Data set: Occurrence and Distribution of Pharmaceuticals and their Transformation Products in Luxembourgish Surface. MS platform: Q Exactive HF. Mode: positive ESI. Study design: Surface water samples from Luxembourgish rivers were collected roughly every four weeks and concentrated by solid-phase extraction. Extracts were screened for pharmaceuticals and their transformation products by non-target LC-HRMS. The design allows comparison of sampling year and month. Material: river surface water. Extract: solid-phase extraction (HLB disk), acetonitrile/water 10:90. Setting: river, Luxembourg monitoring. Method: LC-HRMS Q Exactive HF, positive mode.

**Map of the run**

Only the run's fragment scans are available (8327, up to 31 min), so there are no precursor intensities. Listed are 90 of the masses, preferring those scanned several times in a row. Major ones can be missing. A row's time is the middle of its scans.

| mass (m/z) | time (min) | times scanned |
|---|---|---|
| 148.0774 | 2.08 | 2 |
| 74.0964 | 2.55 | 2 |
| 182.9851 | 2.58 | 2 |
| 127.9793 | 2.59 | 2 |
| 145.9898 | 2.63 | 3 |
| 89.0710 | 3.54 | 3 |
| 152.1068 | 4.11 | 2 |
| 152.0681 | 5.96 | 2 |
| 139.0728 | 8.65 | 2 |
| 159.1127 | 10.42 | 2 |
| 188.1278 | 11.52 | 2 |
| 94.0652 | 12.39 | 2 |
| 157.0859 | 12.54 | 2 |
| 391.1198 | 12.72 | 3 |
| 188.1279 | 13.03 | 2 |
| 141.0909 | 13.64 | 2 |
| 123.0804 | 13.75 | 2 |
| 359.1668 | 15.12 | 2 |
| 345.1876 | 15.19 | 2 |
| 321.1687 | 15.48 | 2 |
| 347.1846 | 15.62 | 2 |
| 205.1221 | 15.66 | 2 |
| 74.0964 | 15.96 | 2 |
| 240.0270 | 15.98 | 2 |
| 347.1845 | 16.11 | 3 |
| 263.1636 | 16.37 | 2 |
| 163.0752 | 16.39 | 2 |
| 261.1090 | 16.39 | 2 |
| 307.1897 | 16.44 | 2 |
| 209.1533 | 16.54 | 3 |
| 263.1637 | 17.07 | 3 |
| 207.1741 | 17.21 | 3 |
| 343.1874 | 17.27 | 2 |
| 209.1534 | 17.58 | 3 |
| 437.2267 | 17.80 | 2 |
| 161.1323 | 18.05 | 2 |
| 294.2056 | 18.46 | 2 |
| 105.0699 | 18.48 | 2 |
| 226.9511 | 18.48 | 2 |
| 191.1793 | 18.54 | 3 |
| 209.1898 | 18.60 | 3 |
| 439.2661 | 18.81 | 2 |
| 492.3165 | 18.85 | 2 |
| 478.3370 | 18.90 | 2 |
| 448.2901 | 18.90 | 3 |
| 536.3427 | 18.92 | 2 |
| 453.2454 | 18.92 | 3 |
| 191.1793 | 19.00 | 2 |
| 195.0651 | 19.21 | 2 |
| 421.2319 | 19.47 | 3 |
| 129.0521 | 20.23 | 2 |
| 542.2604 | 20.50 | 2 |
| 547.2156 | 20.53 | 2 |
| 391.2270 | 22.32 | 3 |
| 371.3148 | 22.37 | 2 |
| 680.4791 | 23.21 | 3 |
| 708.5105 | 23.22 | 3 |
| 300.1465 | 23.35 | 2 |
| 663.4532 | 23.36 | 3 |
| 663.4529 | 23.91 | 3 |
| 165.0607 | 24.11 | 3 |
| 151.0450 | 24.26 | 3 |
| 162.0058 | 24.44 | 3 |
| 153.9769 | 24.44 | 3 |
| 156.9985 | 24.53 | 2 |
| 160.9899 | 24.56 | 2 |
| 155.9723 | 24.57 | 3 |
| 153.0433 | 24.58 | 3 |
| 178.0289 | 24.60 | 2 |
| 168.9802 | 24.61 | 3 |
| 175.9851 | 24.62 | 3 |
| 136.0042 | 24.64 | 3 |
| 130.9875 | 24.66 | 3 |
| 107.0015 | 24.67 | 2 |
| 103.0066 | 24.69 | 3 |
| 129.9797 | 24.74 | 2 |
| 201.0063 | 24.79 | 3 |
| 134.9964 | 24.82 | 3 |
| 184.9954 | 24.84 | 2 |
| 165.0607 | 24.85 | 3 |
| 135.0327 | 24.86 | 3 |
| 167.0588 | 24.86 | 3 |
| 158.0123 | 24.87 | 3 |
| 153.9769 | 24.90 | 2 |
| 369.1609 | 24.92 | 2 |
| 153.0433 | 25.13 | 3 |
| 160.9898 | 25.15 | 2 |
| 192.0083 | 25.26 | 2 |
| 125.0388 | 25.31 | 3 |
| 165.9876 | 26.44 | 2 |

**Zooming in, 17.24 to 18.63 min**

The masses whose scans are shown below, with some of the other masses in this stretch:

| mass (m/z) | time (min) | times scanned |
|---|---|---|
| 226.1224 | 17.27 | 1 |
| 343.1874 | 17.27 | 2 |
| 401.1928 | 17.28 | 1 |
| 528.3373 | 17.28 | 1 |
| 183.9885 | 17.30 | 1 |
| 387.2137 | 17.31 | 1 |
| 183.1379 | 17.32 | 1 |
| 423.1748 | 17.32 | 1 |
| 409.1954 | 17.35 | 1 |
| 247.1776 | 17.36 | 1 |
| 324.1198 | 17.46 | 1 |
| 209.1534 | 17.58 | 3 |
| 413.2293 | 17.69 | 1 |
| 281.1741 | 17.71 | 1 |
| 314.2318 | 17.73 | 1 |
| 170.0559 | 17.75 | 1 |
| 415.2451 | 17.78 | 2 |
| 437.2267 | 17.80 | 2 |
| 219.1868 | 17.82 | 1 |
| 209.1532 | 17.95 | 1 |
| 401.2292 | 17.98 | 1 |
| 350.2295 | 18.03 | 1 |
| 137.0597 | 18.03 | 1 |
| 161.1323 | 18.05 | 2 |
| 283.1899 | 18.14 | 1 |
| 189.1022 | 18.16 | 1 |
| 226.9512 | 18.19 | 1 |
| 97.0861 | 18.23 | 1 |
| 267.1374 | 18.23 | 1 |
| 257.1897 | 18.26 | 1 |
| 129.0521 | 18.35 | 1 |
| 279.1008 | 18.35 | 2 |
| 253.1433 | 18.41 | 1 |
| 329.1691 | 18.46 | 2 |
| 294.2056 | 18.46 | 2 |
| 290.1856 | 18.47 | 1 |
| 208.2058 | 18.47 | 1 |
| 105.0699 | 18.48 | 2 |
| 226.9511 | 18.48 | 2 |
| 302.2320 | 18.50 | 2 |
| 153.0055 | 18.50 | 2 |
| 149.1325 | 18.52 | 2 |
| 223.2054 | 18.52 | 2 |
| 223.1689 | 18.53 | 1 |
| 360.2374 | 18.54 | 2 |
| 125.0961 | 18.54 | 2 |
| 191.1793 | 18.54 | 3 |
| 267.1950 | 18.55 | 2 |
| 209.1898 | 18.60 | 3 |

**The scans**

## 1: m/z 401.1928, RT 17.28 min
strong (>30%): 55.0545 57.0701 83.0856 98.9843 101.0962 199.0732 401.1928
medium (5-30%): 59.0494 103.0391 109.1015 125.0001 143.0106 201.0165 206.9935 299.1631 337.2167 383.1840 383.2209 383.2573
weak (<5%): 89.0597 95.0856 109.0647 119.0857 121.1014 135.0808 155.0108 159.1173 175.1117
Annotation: Ion C16H34O9P+, likely [M+H]+ of C16H33O9P; structure open. Likely class: Organic phosphoric acids and derivatives.
Peak formulas, by exact mass:
- m/z 55.0545 C4H7+
- m/z 57.0701 C4H9+
- m/z 59.0494 C3H7O+
- m/z 83.0856 C6H11+
- m/z 89.0597 C4H9O2+
- m/z 95.0856 C7H11+
- m/z 98.9843 H4O4P+
- m/z 101.0962 C6H13O+
- m/z 103.0391 C4H7O3+
- m/z 109.0647 C7H9O+
- m/z 109.1015 C8H13+
- m/z 119.0857 C9H11+
- m/z 121.1014 C9H13+
- m/z 125.0001 C2H6O4P+
- m/z 135.0808 C9H11O+
- m/z 143.0106 C2H8O5P+
- m/z 155.0108 C3H8O5P+
- m/z 159.1173 C12H15+
- m/z 175.1117 C12H15O+
- m/z 199.0732 C6H16O5P+
- m/z 201.0165 C4H10O7P+
- m/z 299.1631 C12H28O6P+
- m/z 383.1840 C16H32O8P+ (H2O lost)
- m/z 401.1928 C16H34O9P+ (precursor)
Ranked candidates for C16H33O9P [M+H]+:
- CCCCOCCOP(=O)(OCCOCCCC)OCCOCC(=O)O (in silico) (0.19)
- not listed (0.81)

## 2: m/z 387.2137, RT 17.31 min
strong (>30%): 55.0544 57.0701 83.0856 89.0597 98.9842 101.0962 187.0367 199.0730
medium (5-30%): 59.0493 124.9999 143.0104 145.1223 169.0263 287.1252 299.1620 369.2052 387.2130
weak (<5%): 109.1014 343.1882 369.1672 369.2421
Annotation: Ion C16H36O8P+, likely [M+H]+ of C16H35O8P; structure open.
Peak formulas, by exact mass:
- m/z 55.0544 C4H7+
- m/z 57.0701 C4H9+
- m/z 59.0493 C3H7O+
- m/z 83.0856 C6H11+
- m/z 89.0597 C4H9O2+
- m/z 98.9842 H4O4P+
- m/z 101.0962 C6H13O+
- m/z 124.9999 C2H6O4P+
- m/z 143.0104 C2H8O5P+
- m/z 145.1223 C8H17O2+
- m/z 169.0263 C4H10O5P+
- m/z 187.0367 C4H12O6P+
- m/z 199.0730 C6H16O5P+
- m/z 287.1252 C10H24O7P+
- m/z 299.1620 C12H28O6P+ (C4H8O2 lost)
- m/z 369.2052 C16H34O7P+ (H2O lost)
- m/z 387.2130 C16H36O8P+ (precursor)
Ranked candidates for C16H35O8P [M+H]+:
- bis[2-(2-butoxyethoxy)ethyl] hydrogen phosphate, CCCCOCCOCCOP(=O)(O)OCCOCCOCCCC (0.11)
- CCCCOCCOP(=O)(OCCOCCO)OCCOCCCC (in silico) (0.07)
- not listed (0.82)

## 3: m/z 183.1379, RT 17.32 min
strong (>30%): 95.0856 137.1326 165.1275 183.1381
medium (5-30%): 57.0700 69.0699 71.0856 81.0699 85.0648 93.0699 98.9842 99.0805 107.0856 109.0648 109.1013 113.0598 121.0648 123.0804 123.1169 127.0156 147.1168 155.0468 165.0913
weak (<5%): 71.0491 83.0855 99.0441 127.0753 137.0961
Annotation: Ion C11H19O2+, likely [M+H]+ of C11H18O2; structure open.
Peak formulas, by exact mass:
- m/z 57.0700 C4H9+
- m/z 69.0699 C5H9+
- m/z 71.0491 C4H7O+
- m/z 71.0856 C5H11+
- m/z 81.0699 C6H9+
- m/z 83.0855 C6H11+
- m/z 85.0648 C5H9O+ (C6H10O lost)
- m/z 93.0699 C7H9+ (C4H10O2 lost)
- m/z 95.0856 C7H11+ (C4H8O2 lost)
- m/z 99.0441 C5H7O2+ (C6H12 lost)
- m/z 99.0805 C6H11O+ (C5H8O lost)
- m/z 107.0856 C8H11+ (C3H8O2 lost)
- m/z 109.0648 C7H9O+ (C4H10O lost)
- m/z 109.1013 C8H13+ (C3H6O2 lost)
- m/z 113.0598 C6H9O2+ (C5H10 lost)
- m/z 121.0648 C8H9O+
- m/z 123.0804 C8H11O+ (C3H8O lost)
- m/z 123.1169 C9H15+ (C2H4O2 lost)
- m/z 127.0753 C7H11O2+ (C4H8 lost)
- m/z 137.0961 C9H13O+ (C2H6O lost)
- m/z 137.1326 C10H17+ (CH2O2 lost)
- m/z 147.1168 C11H15+ (2 H2O lost)
- m/z 165.1275 C11H17O+ (H2O lost)
- m/z 183.1381 C11H19O2+ (precursor)

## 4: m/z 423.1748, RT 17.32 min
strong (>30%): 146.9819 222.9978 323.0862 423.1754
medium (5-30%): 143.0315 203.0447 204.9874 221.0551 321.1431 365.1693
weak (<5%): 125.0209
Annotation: Elutes with scan 1, and the two masses fit one molecule, C16H33O9P, as [M+H]+ there and [M+Na]+ here. The ion is then C16H33NaO9P+.
Peak formulas, by exact mass:
- m/z 143.0315 C4H8NaO4+
- m/z 146.9819 C2H5NaO4P+
- m/z 203.0447 C6H13NaO4P+
- m/z 204.9874 C4H7NaO6P+
- m/z 221.0551 C6H15NaO5P+
- m/z 222.9978 C4H9NaO7P+
- m/z 321.1431 C12H27NaO6P+
- m/z 323.0862 C10H21NaO8P+
- m/z 365.1693 C14H31NaO7P+ (C2H2O2 lost)
- m/z 423.1754 C16H33NaO9P+ (precursor)

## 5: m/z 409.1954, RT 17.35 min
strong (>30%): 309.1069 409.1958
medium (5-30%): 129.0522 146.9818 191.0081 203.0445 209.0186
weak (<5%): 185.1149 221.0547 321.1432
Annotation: Comes out with scan 2, and together they fit one molecule, C16H35O8P, as [M+H]+ there and [M+Na]+ here. The ion is then C16H35NaO8P+.
Peak formulas, by exact mass:
- m/z 129.0522 C4H10NaO3+
- m/z 146.9818 C2H5NaO4P+
- m/z 191.0081 C4H9NaO5P+
- m/z 203.0445 C6H13NaO4P+
- m/z 209.0186 C4H11NaO6P+
- m/z 221.0547 C6H15NaO5P+
- m/z 309.1069 C10H23NaO7P+
- m/z 321.1432 C12H27NaO6P+ (C4H8O2 lost)
- m/z 409.1958 C16H35NaO8P+ (precursor)

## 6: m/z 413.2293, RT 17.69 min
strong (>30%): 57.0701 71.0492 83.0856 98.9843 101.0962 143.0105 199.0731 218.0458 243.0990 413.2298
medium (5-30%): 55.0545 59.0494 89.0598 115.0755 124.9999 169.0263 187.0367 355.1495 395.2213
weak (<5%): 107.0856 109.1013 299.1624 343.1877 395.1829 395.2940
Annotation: Ion C18H38O8P+, likely [M+H]+ of C18H37O8P; structure open.
Peak formulas, by exact mass:
- m/z 55.0545 C4H7+
- m/z 57.0701 C4H9+
- m/z 59.0494 C3H7O+
- m/z 71.0492 C4H7O+
- m/z 83.0856 C6H11+
- m/z 89.0598 C4H9O2+
- m/z 98.9843 H4O4P+
- m/z 101.0962 C6H13O+
- m/z 107.0856 C8H11+
- m/z 109.1013 C8H13+
- m/z 115.0755 C6H11O2+
- m/z 124.9999 C2H6O4P+
- m/z 143.0105 C2H8O5P+
- m/z 169.0263 C4H10O5P+
- m/z 187.0367 C4H12O6P+
- m/z 199.0731 C6H16O5P+
- m/z 243.0990 C8H20O6P+
- m/z 413.2298 C18H38O8P+ (precursor)
Ranked candidates for C18H37O8P [M+H]+:
- bis(2-butoxyethyl) 2-(4-oxobutoxy)ethyl phosphate, CCCCOCCOP(=O)(OCCOCCCC)OCCOCCCC=O (0.11)
- CCCCOCCOP(=O)(OCCOCCCC)OCCOCCC(C)=O (in silico) (0.08)
- not listed (0.81)

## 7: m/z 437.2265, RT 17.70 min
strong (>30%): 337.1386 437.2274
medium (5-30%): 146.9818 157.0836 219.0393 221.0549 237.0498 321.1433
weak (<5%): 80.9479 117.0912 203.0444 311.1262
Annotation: Ion C18H39NaO8P+, likely [M+Na]+ of C18H39O8P; structure open. Likely class: Organic phosphoric acids and derivatives.
Peak formulas, by exact mass:
- m/z 117.0912 C6H13O2+
- m/z 146.9818 C2H5NaO4P+
- m/z 157.0836 C6H14NaO3+
- m/z 203.0444 C6H13NaO4P+
- m/z 219.0393 C6H13NaO5P+
- m/z 221.0549 C6H15NaO5P+
- m/z 237.0498 C6H15NaO6P+
- m/z 311.1262 C12H24O7P+
- m/z 321.1433 C12H27NaO6P+
- m/z 337.1386 C12H27NaO7P+
- m/z 437.2274 C18H39NaO8P+ (precursor)
Ranked candidates for C18H39O8P [M+Na]+:
- bis(2-butoxyethyl) 2-(4-hydroxybutoxy)ethyl phosphate, CCCCOCCOP(=O)(OCCOCCCC)OCCOCCCCO (0.36)
- bis(2-butoxyethyl) 2-(3-hydroxybutoxy)ethyl phosphate, CCCCOCCOP(=O)(OCCOCCCC)OCCOCCC(C)O (0.25)
- bis(2-butoxyethyl) 2-(2-hydroxybutoxy)ethyl phosphate, CCCCOCCOP(=O)(OCCOCCCC)OCCOCC(O)CC (in silico) (0.04)
- not listed (0.35)

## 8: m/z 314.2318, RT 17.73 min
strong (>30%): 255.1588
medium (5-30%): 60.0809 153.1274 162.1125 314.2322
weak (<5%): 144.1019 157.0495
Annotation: Ion formula probably C17H32NO4+.
Peak formulas, by exact mass:
- m/z 60.0809 C3H10N+
- m/z 144.1019 C7H14NO2+
- m/z 153.1274 C10H17O+
- m/z 162.1125 C7H16NO3+
- m/z 255.1588 C14H23O4+ (C3H9N lost)
- m/z 314.2322 C17H32NO4+ (precursor)

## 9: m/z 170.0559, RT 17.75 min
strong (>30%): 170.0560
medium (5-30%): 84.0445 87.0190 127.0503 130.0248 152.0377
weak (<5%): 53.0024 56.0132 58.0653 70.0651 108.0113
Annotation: Ion formula probably C6H8N3O3+.
Peak formulas, by exact mass:
- m/z 53.0024 C3HO+
- m/z 58.0653 C3H8N+
- m/z 70.0651 C4H8N+ (C2N2O3 lost)
- m/z 84.0445 C4H6NO+ (C2H2N2O2 lost)
- m/z 87.0190 C2H3N2O2+ (C4H5NO lost)
- m/z 127.0503 C5H7N2O2+ (HNCO lost)
- m/z 130.0248 C3H4N3O3+ (C3H4 lost)
- m/z 170.0560 C6H8N3O3+ (precursor)

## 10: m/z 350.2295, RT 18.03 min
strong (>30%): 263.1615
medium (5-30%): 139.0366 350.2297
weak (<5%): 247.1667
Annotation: Composition C18H33NNaO4+; not identified further. This ion alone may not settle the call.
Peak formulas, by exact mass:
- m/z 139.0366 C5H8NaO3+
- m/z 263.1615 C14H24NaO3+ (C4H9NO lost)
- m/z 350.2297 C18H33NNaO4+ (precursor)

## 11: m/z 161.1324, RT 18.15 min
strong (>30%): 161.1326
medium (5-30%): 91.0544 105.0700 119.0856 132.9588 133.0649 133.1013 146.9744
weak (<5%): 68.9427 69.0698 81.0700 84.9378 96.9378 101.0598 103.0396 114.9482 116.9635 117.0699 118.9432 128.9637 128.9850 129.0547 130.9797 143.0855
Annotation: Composition C12H17+; not identified further.

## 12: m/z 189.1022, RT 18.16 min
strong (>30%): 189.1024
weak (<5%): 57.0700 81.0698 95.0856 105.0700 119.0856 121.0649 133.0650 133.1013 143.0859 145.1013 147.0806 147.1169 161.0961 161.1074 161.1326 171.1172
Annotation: Ion formula probably C11H13N2O+.
Peak formulas, by exact mass:
- m/z 57.0700 C4H9+
- m/z 81.0698 C6H9+
- m/z 95.0856 C7H11+ (C4H2N2O lost)
- m/z 105.0700 C8H9+ (C3H4N2O lost)
- m/z 119.0856 C9H11+ (C2H2N2O lost)
- m/z 121.0649 C8H9O+ (C3H4N2 lost)
- m/z 133.0650 C9H9O+ (C2H4N2 lost)
- m/z 133.1013 C10H13+ (CN2O lost)
- m/z 147.0806 C10H11O+ (CH2N2 lost)
- m/z 161.1074 C10H13N2+ (CO lost)
- m/z 189.1024 C11H13N2O+ (precursor)
Ranked candidates for C11H12N2O [M+H]+:
- Antipyrine, Cc1cc(=O)n(-c2ccccc2)n1C (0.21)
- not listed (0.79)

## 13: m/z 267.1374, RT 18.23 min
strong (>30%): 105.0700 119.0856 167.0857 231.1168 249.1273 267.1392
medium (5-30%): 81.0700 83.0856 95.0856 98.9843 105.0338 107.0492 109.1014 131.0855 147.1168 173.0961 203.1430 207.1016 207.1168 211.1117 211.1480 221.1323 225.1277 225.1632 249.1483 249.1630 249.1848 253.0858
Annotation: Ion formula probably C18H19O2+.
Peak formulas, by exact mass:
- m/z 81.0700 C6H9+
- m/z 83.0856 C6H11+
- m/z 95.0856 C7H11+
- m/z 105.0338 C7H5O+
- m/z 105.0700 C8H9+
- m/z 107.0492 C7H7O+
- m/z 109.1014 C8H13+
- m/z 119.0856 C9H11+
- m/z 131.0855 C10H11+
- m/z 147.1168 C11H15+
- m/z 167.0857 C13H11+
- m/z 173.0961 C12H13O+ (C6H6O lost)
- m/z 207.1168 C16H15+ (C2H4O2 lost)
- m/z 211.1117 C15H15O+ (C3H4O lost)
- m/z 211.1480 C16H19+ (C2O2 lost)
- m/z 221.1323 C17H17+ (CH2O2 lost)
- m/z 225.1277 C16H17O+ (C2H2O lost)
- m/z 231.1168 C18H15+ (2 H2O lost)
- m/z 249.1273 C18H17O+ (H2O lost)
- m/z 267.1392 C18H19O2+ (precursor)

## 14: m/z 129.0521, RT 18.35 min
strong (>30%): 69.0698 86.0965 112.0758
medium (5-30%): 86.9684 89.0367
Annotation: Unknown.

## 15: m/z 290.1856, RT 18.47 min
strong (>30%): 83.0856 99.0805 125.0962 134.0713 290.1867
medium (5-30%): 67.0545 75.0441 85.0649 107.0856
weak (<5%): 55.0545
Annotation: Tentative formulas, best first: C16H24N3O2+ 0.83. The first would be C16H23N3O2 as [M+H]+. Assuming C16H24N3O2+: peaks explained: 134.0713 C7H8N3+, 125.0962 C8H13O+, 107.0856 C8H11+, 99.0805 C6H11O+, 85.0649 C5H9O+, 83.0856 C6H11+, 75.0441 C3H7O2+, 67.0545 C5H7+.

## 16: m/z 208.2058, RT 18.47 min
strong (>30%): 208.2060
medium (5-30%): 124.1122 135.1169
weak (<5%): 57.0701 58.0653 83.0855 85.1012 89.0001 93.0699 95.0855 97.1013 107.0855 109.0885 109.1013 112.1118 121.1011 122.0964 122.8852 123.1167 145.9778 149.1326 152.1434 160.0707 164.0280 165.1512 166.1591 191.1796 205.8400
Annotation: Ion C14H26N+, likely [M+H]+ of C14H25N; structure open.
Peak formulas, by exact mass:
- m/z 57.0701 C4H9+
- m/z 58.0653 C3H8N+
- m/z 83.0855 C6H11+
- m/z 85.1012 C6H13+
- m/z 93.0699 C7H9+
- m/z 95.0855 C7H11+
- m/z 97.1013 C7H13+
- m/z 107.0855 C8H11+
- m/z 109.1013 C8H13+ (C6H13N lost)
- m/z 112.1118 C7H14N+ (C7H12 lost)
- m/z 121.1011 C9H13+ (C5H13N lost)
- m/z 122.0964 C8H12N+ (C6H14 lost)
- m/z 123.1167 C9H15+ (C5H11N lost)
- m/z 124.1122 C8H14N+ (C6H12 lost)
- m/z 135.1169 C10H15+ (C4H11N lost)
- m/z 149.1326 C11H17+ (C3H9N lost)
- m/z 152.1434 C10H18N+ (C4H8 lost)
- m/z 166.1591 C11H20N+ (C3H6 lost)
- m/z 191.1796 C14H23+ (NH3 lost)
- m/z 208.2060 C14H26N+ (precursor)

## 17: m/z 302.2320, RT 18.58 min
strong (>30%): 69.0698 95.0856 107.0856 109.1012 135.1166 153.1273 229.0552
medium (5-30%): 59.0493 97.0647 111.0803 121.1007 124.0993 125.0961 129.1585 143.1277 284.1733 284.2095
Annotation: Ion formula probably C16H32NO4+. This scan alone may not settle the call.
Peak formulas, by exact mass:
- m/z 59.0493 C3H7O+
- m/z 69.0698 C5H9+
- m/z 95.0856 C7H11+
- m/z 97.0647 C6H9O+
- m/z 107.0856 C8H11+
- m/z 109.1012 C8H13+
- m/z 111.0803 C7H11O+
- m/z 121.1007 C9H13+
- m/z 125.0961 C8H13O+
- m/z 135.1166 C10H15+
- m/z 153.1273 C10H17O+

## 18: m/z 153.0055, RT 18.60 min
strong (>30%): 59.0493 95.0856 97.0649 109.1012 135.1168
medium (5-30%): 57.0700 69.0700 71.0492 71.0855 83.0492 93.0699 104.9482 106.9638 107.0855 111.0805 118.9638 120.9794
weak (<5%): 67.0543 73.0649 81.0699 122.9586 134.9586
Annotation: Reads as inorganic or metal-containing ion. This scan alone may not settle the call.

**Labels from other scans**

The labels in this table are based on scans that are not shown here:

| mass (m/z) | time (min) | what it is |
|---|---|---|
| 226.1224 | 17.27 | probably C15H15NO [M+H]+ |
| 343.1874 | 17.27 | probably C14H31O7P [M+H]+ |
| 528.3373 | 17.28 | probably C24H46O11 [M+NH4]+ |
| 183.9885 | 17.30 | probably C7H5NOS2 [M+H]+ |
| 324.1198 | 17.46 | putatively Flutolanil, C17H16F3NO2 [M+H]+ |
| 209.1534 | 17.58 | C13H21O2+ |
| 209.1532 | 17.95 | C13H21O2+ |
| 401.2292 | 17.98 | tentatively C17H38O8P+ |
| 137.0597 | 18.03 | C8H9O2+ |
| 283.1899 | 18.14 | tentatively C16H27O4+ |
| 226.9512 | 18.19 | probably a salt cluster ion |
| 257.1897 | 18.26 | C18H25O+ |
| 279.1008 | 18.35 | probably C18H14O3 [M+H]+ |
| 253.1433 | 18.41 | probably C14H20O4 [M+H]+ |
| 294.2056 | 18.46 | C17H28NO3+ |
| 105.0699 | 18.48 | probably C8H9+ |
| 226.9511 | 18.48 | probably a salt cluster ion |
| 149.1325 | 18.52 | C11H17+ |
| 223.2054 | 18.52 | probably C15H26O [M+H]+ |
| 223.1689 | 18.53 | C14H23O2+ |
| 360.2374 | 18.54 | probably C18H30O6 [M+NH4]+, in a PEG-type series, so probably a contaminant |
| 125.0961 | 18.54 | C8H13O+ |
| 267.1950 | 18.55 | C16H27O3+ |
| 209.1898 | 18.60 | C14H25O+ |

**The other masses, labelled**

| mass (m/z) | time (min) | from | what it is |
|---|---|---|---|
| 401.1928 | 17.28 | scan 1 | probably C16H33O9P [M+H]+ |
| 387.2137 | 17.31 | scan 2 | probably C16H35O8P [M+H]+ |
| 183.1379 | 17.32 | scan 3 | probably C11H18O2 [M+H]+ |
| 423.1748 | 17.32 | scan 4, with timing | probably [M+Na]+ of the molecule that gives 401.1928 (C16H33O9P) |
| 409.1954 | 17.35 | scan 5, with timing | probably [M+Na]+ of the molecule that gives 387.2137 (C16H35O8P) |
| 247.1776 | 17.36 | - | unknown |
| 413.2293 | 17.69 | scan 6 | probably C18H37O8P [M+H]+ |
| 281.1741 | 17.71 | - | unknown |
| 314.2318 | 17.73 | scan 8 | tentatively C17H32NO4+ |
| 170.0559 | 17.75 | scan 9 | tentatively C6H8N3O3+ |
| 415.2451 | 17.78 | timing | probably [M+H]+ of the molecule that gives 437.2267 (C18H39O8P) |
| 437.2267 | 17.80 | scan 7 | probably C18H39O8P [M+Na]+ |
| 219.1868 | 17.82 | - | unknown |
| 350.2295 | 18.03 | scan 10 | probably C18H33NNaO4+ |
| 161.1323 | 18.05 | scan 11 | probably C12H17+ |
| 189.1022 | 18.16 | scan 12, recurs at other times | tentatively C11H13N2O+ (perhaps background, or a peak's tail) |
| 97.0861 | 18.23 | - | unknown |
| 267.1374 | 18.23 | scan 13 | tentatively C18H19O2+ |
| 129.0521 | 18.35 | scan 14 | unknown |
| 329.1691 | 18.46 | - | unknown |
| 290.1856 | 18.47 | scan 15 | unknown |
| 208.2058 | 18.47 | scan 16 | probably C14H25N [M+H]+ |
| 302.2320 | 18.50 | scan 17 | tentatively C16H32NO4+, in a PEG-type series, so probably a contaminant |
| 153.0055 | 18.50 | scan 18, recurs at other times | probably an inorganic or metal-containing ion (perhaps background, or a peak's tail) |
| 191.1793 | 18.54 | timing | probably [M+H-NH3]+ of the molecule that gives 208.2058 (C14H25N) |

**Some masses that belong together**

- At 17.28 min, 2 masses probably come from one molecule, C16H33O9P: 401.1928 [M+H]+ and 423.1748 [M+Na]+.
- At 17.31 min, 2 masses probably come from one molecule, C16H35O8P: 387.2137 [M+H]+ and 409.1954 [M+Na]+.
- At 17.80 min, 2 masses probably come from one molecule, C18H39O8P: 437.2267 [M+Na]+ and 415.2451 [M+H]+.
- At 18.47 min, 2 masses probably come from one molecule, C14H25N: 208.2058 [M+H]+ and 191.1793 [M+H-NH3]+.